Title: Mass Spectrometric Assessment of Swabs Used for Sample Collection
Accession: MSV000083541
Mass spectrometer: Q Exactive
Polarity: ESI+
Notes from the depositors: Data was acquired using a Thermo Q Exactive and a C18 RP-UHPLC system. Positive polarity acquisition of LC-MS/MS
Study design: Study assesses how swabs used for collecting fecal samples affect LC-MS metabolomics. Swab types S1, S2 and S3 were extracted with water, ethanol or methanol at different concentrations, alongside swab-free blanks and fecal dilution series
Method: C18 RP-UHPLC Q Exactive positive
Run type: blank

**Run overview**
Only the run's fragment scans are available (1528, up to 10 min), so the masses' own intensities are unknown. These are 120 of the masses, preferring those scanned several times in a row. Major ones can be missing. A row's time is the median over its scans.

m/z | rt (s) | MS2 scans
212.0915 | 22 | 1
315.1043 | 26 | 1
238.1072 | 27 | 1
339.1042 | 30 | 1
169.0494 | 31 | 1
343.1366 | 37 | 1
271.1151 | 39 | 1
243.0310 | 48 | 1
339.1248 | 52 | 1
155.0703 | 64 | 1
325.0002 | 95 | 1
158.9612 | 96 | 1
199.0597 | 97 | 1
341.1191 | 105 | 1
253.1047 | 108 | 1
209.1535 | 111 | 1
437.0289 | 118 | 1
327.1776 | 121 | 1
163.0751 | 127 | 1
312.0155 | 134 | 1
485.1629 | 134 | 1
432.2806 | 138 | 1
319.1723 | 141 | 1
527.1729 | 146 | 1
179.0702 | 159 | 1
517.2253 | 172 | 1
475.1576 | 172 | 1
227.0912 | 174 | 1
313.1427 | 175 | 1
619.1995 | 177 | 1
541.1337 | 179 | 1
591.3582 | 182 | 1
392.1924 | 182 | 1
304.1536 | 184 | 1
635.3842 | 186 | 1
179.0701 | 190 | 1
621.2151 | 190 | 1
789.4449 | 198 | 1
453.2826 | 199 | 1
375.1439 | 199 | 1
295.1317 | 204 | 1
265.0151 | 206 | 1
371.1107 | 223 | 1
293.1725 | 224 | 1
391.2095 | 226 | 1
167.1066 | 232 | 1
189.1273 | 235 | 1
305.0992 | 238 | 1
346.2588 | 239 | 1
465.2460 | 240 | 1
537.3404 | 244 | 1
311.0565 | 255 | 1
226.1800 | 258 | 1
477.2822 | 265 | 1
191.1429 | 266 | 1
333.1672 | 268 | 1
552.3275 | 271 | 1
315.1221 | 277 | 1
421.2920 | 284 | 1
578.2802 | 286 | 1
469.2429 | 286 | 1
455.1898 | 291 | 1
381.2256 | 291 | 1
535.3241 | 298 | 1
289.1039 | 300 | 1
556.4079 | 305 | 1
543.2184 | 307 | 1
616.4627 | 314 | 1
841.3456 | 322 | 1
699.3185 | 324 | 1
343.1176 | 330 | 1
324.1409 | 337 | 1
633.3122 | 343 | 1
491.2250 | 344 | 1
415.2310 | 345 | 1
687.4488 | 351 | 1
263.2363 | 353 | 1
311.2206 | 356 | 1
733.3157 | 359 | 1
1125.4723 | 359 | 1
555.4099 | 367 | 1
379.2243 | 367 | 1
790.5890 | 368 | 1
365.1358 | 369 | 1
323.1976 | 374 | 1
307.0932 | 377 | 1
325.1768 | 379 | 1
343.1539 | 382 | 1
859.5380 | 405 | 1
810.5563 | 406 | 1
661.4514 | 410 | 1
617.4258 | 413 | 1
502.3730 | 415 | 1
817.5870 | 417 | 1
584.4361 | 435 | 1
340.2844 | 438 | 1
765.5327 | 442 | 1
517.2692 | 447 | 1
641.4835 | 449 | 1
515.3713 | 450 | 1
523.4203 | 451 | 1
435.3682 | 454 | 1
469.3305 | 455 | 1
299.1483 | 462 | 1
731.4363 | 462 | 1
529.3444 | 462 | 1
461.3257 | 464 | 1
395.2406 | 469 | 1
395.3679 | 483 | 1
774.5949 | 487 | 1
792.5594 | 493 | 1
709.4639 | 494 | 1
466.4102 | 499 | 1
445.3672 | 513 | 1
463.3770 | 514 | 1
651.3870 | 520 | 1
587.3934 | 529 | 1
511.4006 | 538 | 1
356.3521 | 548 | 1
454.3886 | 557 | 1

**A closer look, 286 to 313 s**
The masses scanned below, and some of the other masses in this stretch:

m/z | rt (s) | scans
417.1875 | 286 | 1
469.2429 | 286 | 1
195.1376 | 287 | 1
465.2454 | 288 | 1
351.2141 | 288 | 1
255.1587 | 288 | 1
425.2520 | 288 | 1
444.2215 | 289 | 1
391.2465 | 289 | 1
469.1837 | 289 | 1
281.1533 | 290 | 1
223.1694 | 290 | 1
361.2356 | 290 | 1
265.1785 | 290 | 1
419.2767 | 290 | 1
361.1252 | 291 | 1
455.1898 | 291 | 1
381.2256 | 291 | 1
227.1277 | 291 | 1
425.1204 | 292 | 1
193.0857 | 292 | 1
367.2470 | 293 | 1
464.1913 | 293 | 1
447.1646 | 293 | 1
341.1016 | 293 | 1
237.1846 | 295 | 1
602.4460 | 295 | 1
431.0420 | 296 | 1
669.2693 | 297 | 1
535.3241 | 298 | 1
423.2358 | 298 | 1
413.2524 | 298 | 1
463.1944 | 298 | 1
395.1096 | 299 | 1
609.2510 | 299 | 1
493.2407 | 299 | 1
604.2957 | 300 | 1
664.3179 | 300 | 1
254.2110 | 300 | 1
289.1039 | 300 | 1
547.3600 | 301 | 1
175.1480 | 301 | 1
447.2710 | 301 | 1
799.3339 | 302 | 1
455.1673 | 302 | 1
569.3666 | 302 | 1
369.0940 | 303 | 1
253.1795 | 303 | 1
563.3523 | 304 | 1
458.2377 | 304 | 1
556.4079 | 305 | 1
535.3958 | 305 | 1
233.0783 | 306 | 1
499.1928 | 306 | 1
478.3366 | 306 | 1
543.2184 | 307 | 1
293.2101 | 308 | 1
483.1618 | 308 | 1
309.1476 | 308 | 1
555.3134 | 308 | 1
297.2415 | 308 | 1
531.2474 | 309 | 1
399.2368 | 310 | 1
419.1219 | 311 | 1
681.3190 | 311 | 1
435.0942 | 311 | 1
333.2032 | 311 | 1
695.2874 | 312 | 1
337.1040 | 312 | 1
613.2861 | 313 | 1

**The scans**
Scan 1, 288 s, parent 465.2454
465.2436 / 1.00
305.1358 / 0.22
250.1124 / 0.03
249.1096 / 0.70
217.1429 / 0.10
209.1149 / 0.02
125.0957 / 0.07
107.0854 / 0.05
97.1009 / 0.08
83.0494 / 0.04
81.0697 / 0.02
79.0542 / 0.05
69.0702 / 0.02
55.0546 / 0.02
C23H38NaO8+; most likely C23H38O8 as [M+Na]+. No structure assigned.
Assigned peaks: 465.2436: C23H38NaO8+ (precursor) | 305.1358: C15H22NaO5+ | 249.1096: C12H18NaO4+ | 217.1429: C11H21O4+ | 125.0957: C8H13O+ | 107.0854: C8H11+ | 97.1009: C7H13+ | 83.0494: C5H7O+ | 79.0542: C6H7+

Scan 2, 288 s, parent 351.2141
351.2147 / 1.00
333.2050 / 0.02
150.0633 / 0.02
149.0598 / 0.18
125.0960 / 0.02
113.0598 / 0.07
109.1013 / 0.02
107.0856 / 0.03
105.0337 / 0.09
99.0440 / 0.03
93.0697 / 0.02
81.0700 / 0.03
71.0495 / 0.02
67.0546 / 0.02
Best ion formula, uncertain: C20H31O5+. A better scan would help confirm this.
Assigned peaks: 351.2147: C20H31O5+ (precursor) | 333.2050: C20H29O4+ | 149.0598: C9H9O2+ | 125.0960: C8H13O+ | 113.0598: C6H9O2+ | 109.1013: C8H13+ | 107.0856: C8H11+ | 105.0337: C7H5O+ | 99.0440: C5H7O2+ | 93.0697: C7H9+ | 81.0700: C6H9+ | 71.0495: C4H7O+ | 67.0546: C5H7+

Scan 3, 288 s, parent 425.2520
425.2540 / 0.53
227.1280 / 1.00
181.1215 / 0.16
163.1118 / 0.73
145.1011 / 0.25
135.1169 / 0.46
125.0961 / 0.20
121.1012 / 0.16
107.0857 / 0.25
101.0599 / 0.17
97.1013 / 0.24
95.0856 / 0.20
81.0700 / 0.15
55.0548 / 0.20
C23H37O7+; most likely C23H36O7 as [M+H]+. No structure assigned.
Assigned peaks: 425.2540: C23H37O7+ (precursor) | 227.1280: C12H19O4+ | 181.1215: C11H17O2+ | 163.1118: C11H15O+ | 145.1011: C11H13+ | 135.1169: C10H15+ | 125.0961: C8H13O+ | 121.1012: C9H13+ | 107.0857: C8H11+ | 101.0599: C5H9O2+ | 97.1013: C7H13+ | 95.0856: C7H11+ | 81.0700: C6H9+ | 55.0548: C4H7+

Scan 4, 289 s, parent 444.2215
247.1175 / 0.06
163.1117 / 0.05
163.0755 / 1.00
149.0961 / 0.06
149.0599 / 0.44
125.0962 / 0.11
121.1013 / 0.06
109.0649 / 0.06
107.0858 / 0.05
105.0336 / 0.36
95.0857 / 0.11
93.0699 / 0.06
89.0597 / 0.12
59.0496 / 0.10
C21H34NO9+; most likely C21H30O9 as [M+NH4]+. No structure assigned. A better scan would help confirm this.
Assigned peaks: 247.1175: C11H19O6+ | 163.1117: C11H15O+ | 163.0755: C10H11O2+ | 149.0961: C10H13O+ | 149.0599: C9H9O2+ | 125.0962: C8H13O+ | 121.1013: C9H13+ | 109.0649: C7H9O+ | 107.0858: C8H11+ | 105.0336: C7H5O+ | 95.0857: C7H11+ | 93.0699: C7H9+ | 89.0597: C4H9O2+ | 59.0496: C3H7O+

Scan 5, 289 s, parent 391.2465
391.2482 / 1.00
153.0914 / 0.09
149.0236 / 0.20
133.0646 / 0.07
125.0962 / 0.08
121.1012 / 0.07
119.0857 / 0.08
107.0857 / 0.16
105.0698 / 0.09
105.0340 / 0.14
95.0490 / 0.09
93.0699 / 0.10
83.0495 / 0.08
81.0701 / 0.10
Best ion formula, uncertain: C23H35O5+.
Assigned peaks: 391.2482: C23H35O5+ (precursor) | 153.0914: C9H13O2+ | 149.0236: C8H5O3+ | 133.0646: C9H9O+ | 125.0962: C8H13O+ | 121.1012: C9H13+ | 119.0857: C9H11+ | 107.0857: C8H11+ | 105.0698: C8H9+ | 105.0340: C7H5O+ | 95.0490: C6H7O+ | 93.0699: C7H9+ | 83.0495: C5H7O+ | 81.0701: C6H9+

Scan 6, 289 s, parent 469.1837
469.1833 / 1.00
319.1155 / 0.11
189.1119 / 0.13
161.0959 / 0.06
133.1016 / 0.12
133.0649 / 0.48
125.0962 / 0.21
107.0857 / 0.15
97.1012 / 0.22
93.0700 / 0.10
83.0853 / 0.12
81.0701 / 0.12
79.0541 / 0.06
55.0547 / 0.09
Best ion formula, uncertain: C24H30NaO8+. A better scan would help confirm this.
Assigned peaks: 469.1833: C24H30NaO8+ (precursor) | 319.1155: C15H20NaO6+ | 189.1119: C9H17O4+ | 161.0959: C11H13O+ | 133.1016: C10H13+ | 133.0649: C9H9O+ | 125.0962: C8H13O+ | 107.0857: C8H11+ | 97.1012: C7H13+ | 93.0700: C7H9+ | 83.0853: C6H11+ | 81.0701: C6H9+ | 79.0541: C6H7+ | 55.0547: C4H7+

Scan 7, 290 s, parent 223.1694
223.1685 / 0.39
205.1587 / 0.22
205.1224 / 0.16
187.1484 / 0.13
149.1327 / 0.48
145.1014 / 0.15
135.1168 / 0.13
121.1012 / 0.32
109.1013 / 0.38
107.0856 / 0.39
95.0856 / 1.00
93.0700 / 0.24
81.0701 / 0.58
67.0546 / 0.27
Ion formula C14H23O2+; adduct and structure open.
Assigned peaks: 223.1685: C14H23O2+ (precursor) | 205.1587: C14H21O+ | 187.1484: C14H19+ | 149.1327: C11H17+ | 145.1014: C11H13+ | 135.1168: C10H15+ | 121.1012: C9H13+ | 109.1013: C8H13+ | 107.0856: C8H11+ | 95.0856: C7H11+ | 93.0700: C7H9+ | 81.0701: C6H9+ | 67.0546: C5H7+

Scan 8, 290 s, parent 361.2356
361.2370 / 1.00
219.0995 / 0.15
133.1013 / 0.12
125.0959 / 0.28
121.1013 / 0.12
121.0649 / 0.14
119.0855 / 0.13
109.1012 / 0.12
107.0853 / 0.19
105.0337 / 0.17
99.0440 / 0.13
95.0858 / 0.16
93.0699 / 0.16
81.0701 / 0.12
Best ion formula, uncertain: C22H33O4+.
Assigned peaks: 361.2370: C22H33O4+ (precursor) | 133.1013: C10H13+ | 125.0959: C8H13O+ | 121.1013: C9H13+ | 121.0649: C8H9O+ | 119.0855: C9H11+ | 109.1012: C8H13+ | 107.0853: C8H11+ | 105.0337: C7H5O+ | 99.0440: C5H7O2+ | 95.0858: C7H11+ | 93.0699: C7H9+ | 81.0701: C6H9+

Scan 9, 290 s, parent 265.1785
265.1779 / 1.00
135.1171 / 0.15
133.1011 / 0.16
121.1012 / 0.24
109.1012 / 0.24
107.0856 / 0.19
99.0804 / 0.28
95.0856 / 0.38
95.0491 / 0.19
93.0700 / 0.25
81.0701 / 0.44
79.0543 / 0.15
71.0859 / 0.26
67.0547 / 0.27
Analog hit: FA 18:3;O | [M+H]+ | delta -30.0470 | -C2H6. That gives C16H24O3 ([M+H]+). The scaffold is a hypothesis.
Assigned peaks: 265.1779: C16H25O3+ (precursor) | 135.1171: C10H15+ | 133.1011: C10H13+ | 121.1012: C9H13+ | 109.1012: C8H13+ | 107.0856: C8H11+ | 99.0804: C6H11O+ | 95.0856: C7H11+ | 95.0491: C6H7O+ | 93.0700: C7H9+ | 81.0701: C6H9+ | 79.0543: C6H7+ | 71.0859: C5H11+ | 67.0547: C5H7+

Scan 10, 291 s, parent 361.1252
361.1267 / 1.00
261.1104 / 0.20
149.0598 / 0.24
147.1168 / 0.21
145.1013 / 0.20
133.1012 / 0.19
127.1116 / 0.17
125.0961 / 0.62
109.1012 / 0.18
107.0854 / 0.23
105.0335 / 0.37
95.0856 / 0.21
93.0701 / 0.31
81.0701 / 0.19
Best ion formula, uncertain: C17H22NaO7+.
Assigned peaks: 361.1267: C17H22NaO7+ (precursor) | 261.1104: C13H18NaO4+ | 149.0598: C9H9O2+ | 147.1168: C11H15+ | 145.1013: C11H13+ | 133.1012: C10H13+ | 127.1116: C8H15O+ | 125.0961: C8H13O+ | 109.1012: C8H13+ | 107.0854: C8H11+ | 105.0335: C7H5O+ | 95.0856: C7H11+ | 93.0701: C7H9+ | 81.0701: C6H9+

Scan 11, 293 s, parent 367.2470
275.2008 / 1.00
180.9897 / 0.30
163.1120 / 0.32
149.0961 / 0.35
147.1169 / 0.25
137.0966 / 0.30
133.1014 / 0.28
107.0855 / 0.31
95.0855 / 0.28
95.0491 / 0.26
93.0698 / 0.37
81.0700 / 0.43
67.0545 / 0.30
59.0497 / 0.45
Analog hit: MG 18:3 | [M+H]+ | delta +13.9793 | +O -H2. Ion C21H35O5+, neutral C21H34O5. The link is tentative.
Assigned peaks: 275.2008: C18H27O2+ | 163.1120: C11H15O+ | 149.0961: C10H13O+ | 147.1169: C11H15+ | 137.0966: C9H13O+ | 133.1014: C10H13+ | 107.0855: C8H11+ | 95.0855: C7H11+ | 95.0491: C6H7O+ | 93.0698: C7H9+ | 81.0700: C6H9+ | 67.0545: C5H7+ | 59.0497: C3H7O+

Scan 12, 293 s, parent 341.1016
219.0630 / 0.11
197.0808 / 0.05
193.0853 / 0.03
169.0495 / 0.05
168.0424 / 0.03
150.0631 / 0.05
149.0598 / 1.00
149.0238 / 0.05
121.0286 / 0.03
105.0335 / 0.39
Ion formula C19H17O6+; adduct and structure open.
Assigned peaks: 169.0495: C8H9O4+ | 149.0598: C9H9O2+ | 149.0238: C8H5O3+ | 105.0335: C7H5O+

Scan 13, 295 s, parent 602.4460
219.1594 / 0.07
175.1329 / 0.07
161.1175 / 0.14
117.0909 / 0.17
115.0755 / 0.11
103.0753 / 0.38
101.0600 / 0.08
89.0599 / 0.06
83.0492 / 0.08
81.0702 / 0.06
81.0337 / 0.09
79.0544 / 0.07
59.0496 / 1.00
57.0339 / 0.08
C29H64NO11+; most likely C29H60O11 as [M+NH4]+. No structure assigned.
Assigned peaks: 219.1594: C11H23O4+ | 175.1329: C9H19O3+ | 161.1175: C8H17O3+ | 117.0909: C6H13O2+ | 115.0755: C6H11O2+ | 103.0753: C5H11O2+ | 101.0600: C5H9O2+ | 89.0599: C4H9O2+ | 83.0492: C5H7O+ | 81.0702: C6H9+ | 81.0337: C5H5O+ | 79.0544: C6H7+ | 59.0496: C3H7O+ | 57.0339: C3H5O+
Structure candidates for C29H60O11 [M+NH4]+, most likely first: CC(O)COC(C)COC(C)COC(C)COC(C)COC(C)COC(C)COC(C)COC(C)COCCO (in silico) (0.09) | CCOCC(O)COC(C)COC(C)COC(C)COC(C)COC(C)COC(C)COC(C)COC(C)CO (0.04) | not listed (0.87)

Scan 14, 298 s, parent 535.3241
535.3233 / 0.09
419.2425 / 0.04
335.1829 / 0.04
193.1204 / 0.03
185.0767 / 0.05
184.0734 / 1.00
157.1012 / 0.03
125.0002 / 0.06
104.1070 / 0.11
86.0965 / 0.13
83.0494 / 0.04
Fragments with one fitting formula: 104.1070 C5H14NO+, 86.0965 C5H12N+. Formula: undetermined. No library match.

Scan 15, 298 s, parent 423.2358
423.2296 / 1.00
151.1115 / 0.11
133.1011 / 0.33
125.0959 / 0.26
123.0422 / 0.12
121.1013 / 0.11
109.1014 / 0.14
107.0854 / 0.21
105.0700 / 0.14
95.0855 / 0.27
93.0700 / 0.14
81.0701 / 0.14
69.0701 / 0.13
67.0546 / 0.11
Fragments with one fitting formula: 133.1011 C10H13+, 121.1013 C9H13+, 109.1014 C8H13+, 107.0854 C8H11+, 105.0700 C8H9+, 95.0855 C7H11+, 93.0700 C7H9+, 81.0701 C6H9+, 69.0701 C5H9+, 67.0546 C5H7+. Ranked ion formulas (unconfirmed): C23H35O7+ 0.26. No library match.

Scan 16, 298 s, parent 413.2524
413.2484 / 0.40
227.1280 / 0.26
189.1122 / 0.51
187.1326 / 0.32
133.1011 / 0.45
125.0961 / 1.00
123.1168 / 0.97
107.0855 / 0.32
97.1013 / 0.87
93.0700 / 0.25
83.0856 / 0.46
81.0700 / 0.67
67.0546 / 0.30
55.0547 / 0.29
Best ion formula, uncertain: C22H37O7+.
Assigned peaks: 227.1280: C12H19O4+ | 189.1122: C9H17O4+ | 187.1326: C10H19O3+ | 133.1011: C10H13+ | 125.0961: C8H13O+ | 123.1168: C9H15+ | 107.0855: C8H11+ | 97.1013: C7H13+ | 93.0700: C7H9+ | 83.0856: C6H11+ | 81.0700: C6H9+ | 67.0546: C5H7+ | 55.0547: C4H7+

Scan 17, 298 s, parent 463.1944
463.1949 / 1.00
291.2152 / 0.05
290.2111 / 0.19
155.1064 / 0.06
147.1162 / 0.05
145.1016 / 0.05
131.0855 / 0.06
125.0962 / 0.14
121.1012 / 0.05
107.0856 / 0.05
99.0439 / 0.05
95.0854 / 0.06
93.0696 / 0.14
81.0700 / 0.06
Fragments with one fitting formula: 147.1162 C11H15+, 145.1016 C11H13+, 131.0855 C10H11+, 125.0962 C8H13O+, 121.1012 C9H13+, 107.0856 C8H11+, 95.0854 C7H11+, 93.0696 C7H9+, 81.0700 C6H9+. Ranked ion formulas (unconfirmed): C18H32N4O8P+ 0.13. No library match.

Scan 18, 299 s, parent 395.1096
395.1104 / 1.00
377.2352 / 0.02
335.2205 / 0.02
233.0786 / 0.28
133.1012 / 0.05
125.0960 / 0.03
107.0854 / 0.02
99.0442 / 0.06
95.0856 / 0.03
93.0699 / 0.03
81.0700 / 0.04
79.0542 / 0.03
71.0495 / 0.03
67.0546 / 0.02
[M+Na]+ of C20H20O7; probably COc1cc(C(=O)C2(C)OC2(C)C(=O)c2ccc(O)c(OC)c2)ccc1O or a near isomer.
Assigned peaks: 395.1104: C20H20NaO7+ (precursor) | 233.0786: C11H14NaO4+ | 133.1012: C10H13+ | 125.0960: C8H13O+ | 107.0854: C8H11+ | 99.0442: C5H7O2+ | 95.0856: C7H11+ | 93.0699: C7H9+ | 81.0700: C6H9+ | 79.0542: C6H7+ | 71.0495: C4H7O+ | 67.0546: C5H7+
Structure candidates for C20H20O7 [M+Na]+, most likely first: COc1cc(C(=O)C2(C)OC2(C)C(=O)c2ccc(O)c(OC)c2)ccc1O (0.19) | not listed (0.81)

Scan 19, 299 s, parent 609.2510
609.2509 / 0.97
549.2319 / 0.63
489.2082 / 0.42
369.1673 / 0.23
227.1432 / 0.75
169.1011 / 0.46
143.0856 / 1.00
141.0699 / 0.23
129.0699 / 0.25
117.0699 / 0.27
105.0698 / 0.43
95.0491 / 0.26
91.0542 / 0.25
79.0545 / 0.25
C28H42NaO13+; most likely C28H42O13 as [M+Na]+. No structure assigned.
Assigned peaks: 609.2509: C28H42NaO13+ (precursor) | 549.2319: C26H38NaO11+ | 489.2082: C24H34NaO9+ | 369.1673: C20H26NaO5+ | 227.1432: C16H19O+ | 169.1011: C13H13+ | 143.0856: C11H11+ | 141.0699: C11H9+ | 129.0699: C10H9+ | 117.0699: C9H9+ | 105.0698: C8H9+ | 95.0491: C6H7O+ | 91.0542: C7H7+ | 79.0545: C6H7+

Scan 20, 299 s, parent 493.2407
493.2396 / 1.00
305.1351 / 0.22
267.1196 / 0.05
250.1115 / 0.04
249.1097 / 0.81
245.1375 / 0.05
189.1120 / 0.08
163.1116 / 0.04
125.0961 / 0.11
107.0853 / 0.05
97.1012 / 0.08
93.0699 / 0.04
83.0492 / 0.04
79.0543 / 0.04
C24H38NaO9+; most likely C24H38O9 as [M+Na]+. No structure assigned.
Assigned peaks: 493.2396: C24H38NaO9+ (precursor) | 305.1351: C15H22NaO5+ | 267.1196: C12H20NaO5+ | 249.1097: C12H18NaO4+ | 245.1375: C12H21O5+ | 189.1120: C9H17O4+ | 163.1116: C11H15O+ | 125.0961: C8H13O+ | 107.0853: C8H11+ | 97.1012: C7H13+ | 93.0699: C7H9+ | 83.0492: C5H7O+ | 79.0543: C6H7+

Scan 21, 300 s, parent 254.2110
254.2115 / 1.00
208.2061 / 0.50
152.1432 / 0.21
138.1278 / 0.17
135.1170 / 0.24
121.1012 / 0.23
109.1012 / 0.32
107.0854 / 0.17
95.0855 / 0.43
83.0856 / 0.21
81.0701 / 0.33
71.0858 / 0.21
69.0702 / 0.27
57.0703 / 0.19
Ion formula C15H28NO2+; adduct and structure open.
Assigned peaks: 254.2115: C15H28NO2+ (precursor) | 208.2061: C14H26N+ | 152.1432: C10H18N+ | 138.1278: C9H16N+ | 135.1170: C10H15+ | 121.1012: C9H13+ | 109.1012: C8H13+ | 107.0854: C8H11+ | 95.0855: C7H11+ | 83.0856: C6H11+ | 81.0701: C6H9+ | 71.0858: C5H11+ | 69.0702: C5H9+ | 57.0703: C4H9+

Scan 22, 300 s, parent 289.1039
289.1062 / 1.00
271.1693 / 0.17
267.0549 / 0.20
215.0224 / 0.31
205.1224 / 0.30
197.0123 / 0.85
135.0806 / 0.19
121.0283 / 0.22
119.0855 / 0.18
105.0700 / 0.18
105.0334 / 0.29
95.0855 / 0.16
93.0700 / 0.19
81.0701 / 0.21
C14H18NaO5+; most likely C14H18O5 as [M+Na]+. No structure assigned.
Assigned peaks: 289.1062: C14H18NaO5+ (precursor) | 205.1224: C13H17O2+ | 135.0806: C9H11O+ | 121.0283: C7H5O2+ | 119.0855: C9H11+ | 105.0700: C8H9+ | 105.0334: C7H5O+ | 95.0855: C7H11+ | 93.0700: C7H9+ | 81.0701: C6H9+

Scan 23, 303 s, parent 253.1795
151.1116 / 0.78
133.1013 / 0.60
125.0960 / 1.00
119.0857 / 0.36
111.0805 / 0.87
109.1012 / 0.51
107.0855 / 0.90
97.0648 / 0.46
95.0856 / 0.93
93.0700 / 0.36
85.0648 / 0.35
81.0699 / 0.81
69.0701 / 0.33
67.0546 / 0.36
C15H25O3+; most likely C15H24O3 as [M+H]+. No structure assigned.
Assigned peaks: 151.1116: C10H15O+ | 133.1013: C10H13+ | 125.0960: C8H13O+ | 119.0857: C9H11+ | 111.0805: C7H11O+ | 109.1012: C8H13+ | 107.0855: C8H11+ | 97.0648: C6H9O+ | 95.0856: C7H11+ | 93.0700: C7H9+ | 85.0648: C5H9O+ | 81.0699: C6H9+ | 69.0701: C5H9+ | 67.0546: C5H7+

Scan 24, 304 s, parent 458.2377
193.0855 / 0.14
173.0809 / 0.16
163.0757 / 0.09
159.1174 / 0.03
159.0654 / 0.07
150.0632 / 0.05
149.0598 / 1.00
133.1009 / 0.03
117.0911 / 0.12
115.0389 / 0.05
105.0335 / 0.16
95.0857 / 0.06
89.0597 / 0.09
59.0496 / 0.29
C22H36NO9+; most likely C22H32O9 as [M+NH4]+. No structure assigned.
Assigned peaks: 193.0855: C11H13O3+ | 173.0809: C8H13O4+ | 163.0757: C10H11O2+ | 159.0654: C7H11O4+ | 149.0598: C9H9O2+ | 117.0911: C6H13O2+ | 115.0389: C5H7O3+ | 105.0335: C7H5O+ | 95.0857: C7H11+ | 89.0597: C4H9O2+ | 59.0496: C3H7O+

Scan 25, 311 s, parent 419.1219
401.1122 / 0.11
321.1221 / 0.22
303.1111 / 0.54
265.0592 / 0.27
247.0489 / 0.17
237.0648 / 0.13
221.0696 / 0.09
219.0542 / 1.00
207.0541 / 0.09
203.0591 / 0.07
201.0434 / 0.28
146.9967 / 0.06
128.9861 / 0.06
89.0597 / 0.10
Losses from the precursor: H2O to 401.1122. Fragments with one fitting formula: 89.0597 C4H9O2+. Ranked ion formulas (unconfirmed): C15H23N4O8S+ 0.27. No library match.

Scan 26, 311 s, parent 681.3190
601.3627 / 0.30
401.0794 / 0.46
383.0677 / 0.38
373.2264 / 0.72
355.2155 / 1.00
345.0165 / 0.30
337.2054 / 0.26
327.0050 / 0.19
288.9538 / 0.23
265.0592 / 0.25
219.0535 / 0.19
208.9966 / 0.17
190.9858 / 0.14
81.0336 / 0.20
Losses from the precursor: SO3 to 601.3627. Fragments with one fitting formula: 81.0336 C5H5O+. Formula: undetermined. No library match.

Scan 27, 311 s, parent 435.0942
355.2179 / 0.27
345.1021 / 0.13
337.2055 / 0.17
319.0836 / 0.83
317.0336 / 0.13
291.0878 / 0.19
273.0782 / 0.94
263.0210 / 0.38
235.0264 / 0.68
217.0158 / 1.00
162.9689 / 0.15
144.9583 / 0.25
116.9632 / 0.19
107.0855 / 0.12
Ranked ion formulas (unconfirmed): C17H23O11S+ 0.85. If right, neutral C17H22O11S, [M+H]+. Assuming C17H23O11S+: fragments: 345.1021 C15H21O7S+, 319.0836 C13H19O7S+, 317.0336 C12H13O8S+, 291.0878 C15H15O6+, 273.0782 C12H17O5S+, 263.0210 C9H11O7S+, 235.0264 C8H11O6S+, 217.0158 C8H9O5S+, 162.9689 C4H3O5S+, 144.9583 C4HO4S+, 116.9632 C3HO3S+, 107.0855 C8H11+. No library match.

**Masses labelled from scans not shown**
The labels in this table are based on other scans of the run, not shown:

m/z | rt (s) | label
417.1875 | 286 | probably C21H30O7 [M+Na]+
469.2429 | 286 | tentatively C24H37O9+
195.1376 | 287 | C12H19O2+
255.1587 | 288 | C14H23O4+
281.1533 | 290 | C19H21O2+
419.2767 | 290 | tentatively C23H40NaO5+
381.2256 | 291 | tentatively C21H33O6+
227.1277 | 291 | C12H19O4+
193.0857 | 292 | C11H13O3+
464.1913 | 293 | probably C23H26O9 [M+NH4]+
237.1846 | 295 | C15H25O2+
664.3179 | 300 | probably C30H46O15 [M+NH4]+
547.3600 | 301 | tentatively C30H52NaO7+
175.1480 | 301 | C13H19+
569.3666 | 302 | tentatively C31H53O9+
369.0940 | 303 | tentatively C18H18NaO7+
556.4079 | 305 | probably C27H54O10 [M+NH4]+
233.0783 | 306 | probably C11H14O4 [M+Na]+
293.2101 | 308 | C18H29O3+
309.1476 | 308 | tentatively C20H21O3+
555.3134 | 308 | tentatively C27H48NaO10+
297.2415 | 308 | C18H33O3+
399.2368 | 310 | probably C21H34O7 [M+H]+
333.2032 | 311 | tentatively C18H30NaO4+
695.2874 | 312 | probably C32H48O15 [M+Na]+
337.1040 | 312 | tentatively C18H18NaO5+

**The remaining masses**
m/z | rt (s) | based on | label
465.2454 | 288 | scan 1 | probably C23H38O8 [M+Na]+
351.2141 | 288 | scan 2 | tentatively C20H31O5+
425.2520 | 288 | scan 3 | probably C23H36O7 [M+H]+
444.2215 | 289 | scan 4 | probably C21H30O9 [M+NH4]+
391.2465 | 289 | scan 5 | tentatively C23H35O5+
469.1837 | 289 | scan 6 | tentatively C24H30NaO8+
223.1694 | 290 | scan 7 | C14H23O2+
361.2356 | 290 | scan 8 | tentatively C22H33O4+
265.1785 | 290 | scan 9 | probably C16H24O3 [M+H]+
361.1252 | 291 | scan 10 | tentatively C17H22NaO7+
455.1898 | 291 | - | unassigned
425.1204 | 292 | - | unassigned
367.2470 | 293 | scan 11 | probably C21H34O5 [M+H]+
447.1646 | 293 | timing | probably [M+H]+ of the molecule that gives 464.1913 (C23H26O9)
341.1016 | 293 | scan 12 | C19H17O6+
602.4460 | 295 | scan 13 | probably C29H60O11 [M+NH4]+
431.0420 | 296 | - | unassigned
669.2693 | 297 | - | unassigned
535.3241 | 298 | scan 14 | unassigned
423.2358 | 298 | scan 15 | unassigned
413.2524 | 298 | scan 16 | tentatively C22H37O7+
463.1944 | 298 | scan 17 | unassigned
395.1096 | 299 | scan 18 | likely COc1cc(C(=O)C2(C)OC2(C)C(=O)c2ccc(O)c(OC)c2)ccc1O or an isomer, C20H20O7 [M+Na]+
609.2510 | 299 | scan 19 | probably C28H42O13 [M+Na]+
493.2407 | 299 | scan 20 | probably C24H38O9 [M+Na]+
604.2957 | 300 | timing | probably [M+NH4]+ of the molecule that gives 609.2510 (C28H42O13)
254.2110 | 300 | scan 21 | C15H28NO2+
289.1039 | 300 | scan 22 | probably C14H18O5 [M+Na]+
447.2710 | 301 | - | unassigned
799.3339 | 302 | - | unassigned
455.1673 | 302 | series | likely a PEG-type polymer or detergent, one of a series 44.026 Da apart in neutral mass
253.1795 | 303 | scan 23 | probably C15H24O3 [M+H]+
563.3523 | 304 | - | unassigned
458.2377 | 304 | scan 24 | probably C22H32O9 [M+NH4]+
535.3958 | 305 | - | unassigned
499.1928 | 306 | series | likely a PEG-type polymer or detergent, one of a series 44.026 Da apart in neutral mass
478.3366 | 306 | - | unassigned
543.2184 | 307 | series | likely a PEG-type polymer or detergent, one of a series 44.026 Da apart in neutral mass
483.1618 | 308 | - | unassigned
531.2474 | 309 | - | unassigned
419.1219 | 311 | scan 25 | unassigned
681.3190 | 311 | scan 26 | unassigned
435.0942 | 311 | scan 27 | unassigned
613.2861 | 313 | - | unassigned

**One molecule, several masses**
- At 293 s, 2 masses probably come from one molecule, C23H26O9: 464.1913 [M+NH4]+ and 447.1646 [M+H]+.
- At 299 s, 2 masses probably come from one molecule, C28H42O13: 609.2510 [M+Na]+ and 604.2957 [M+NH4]+.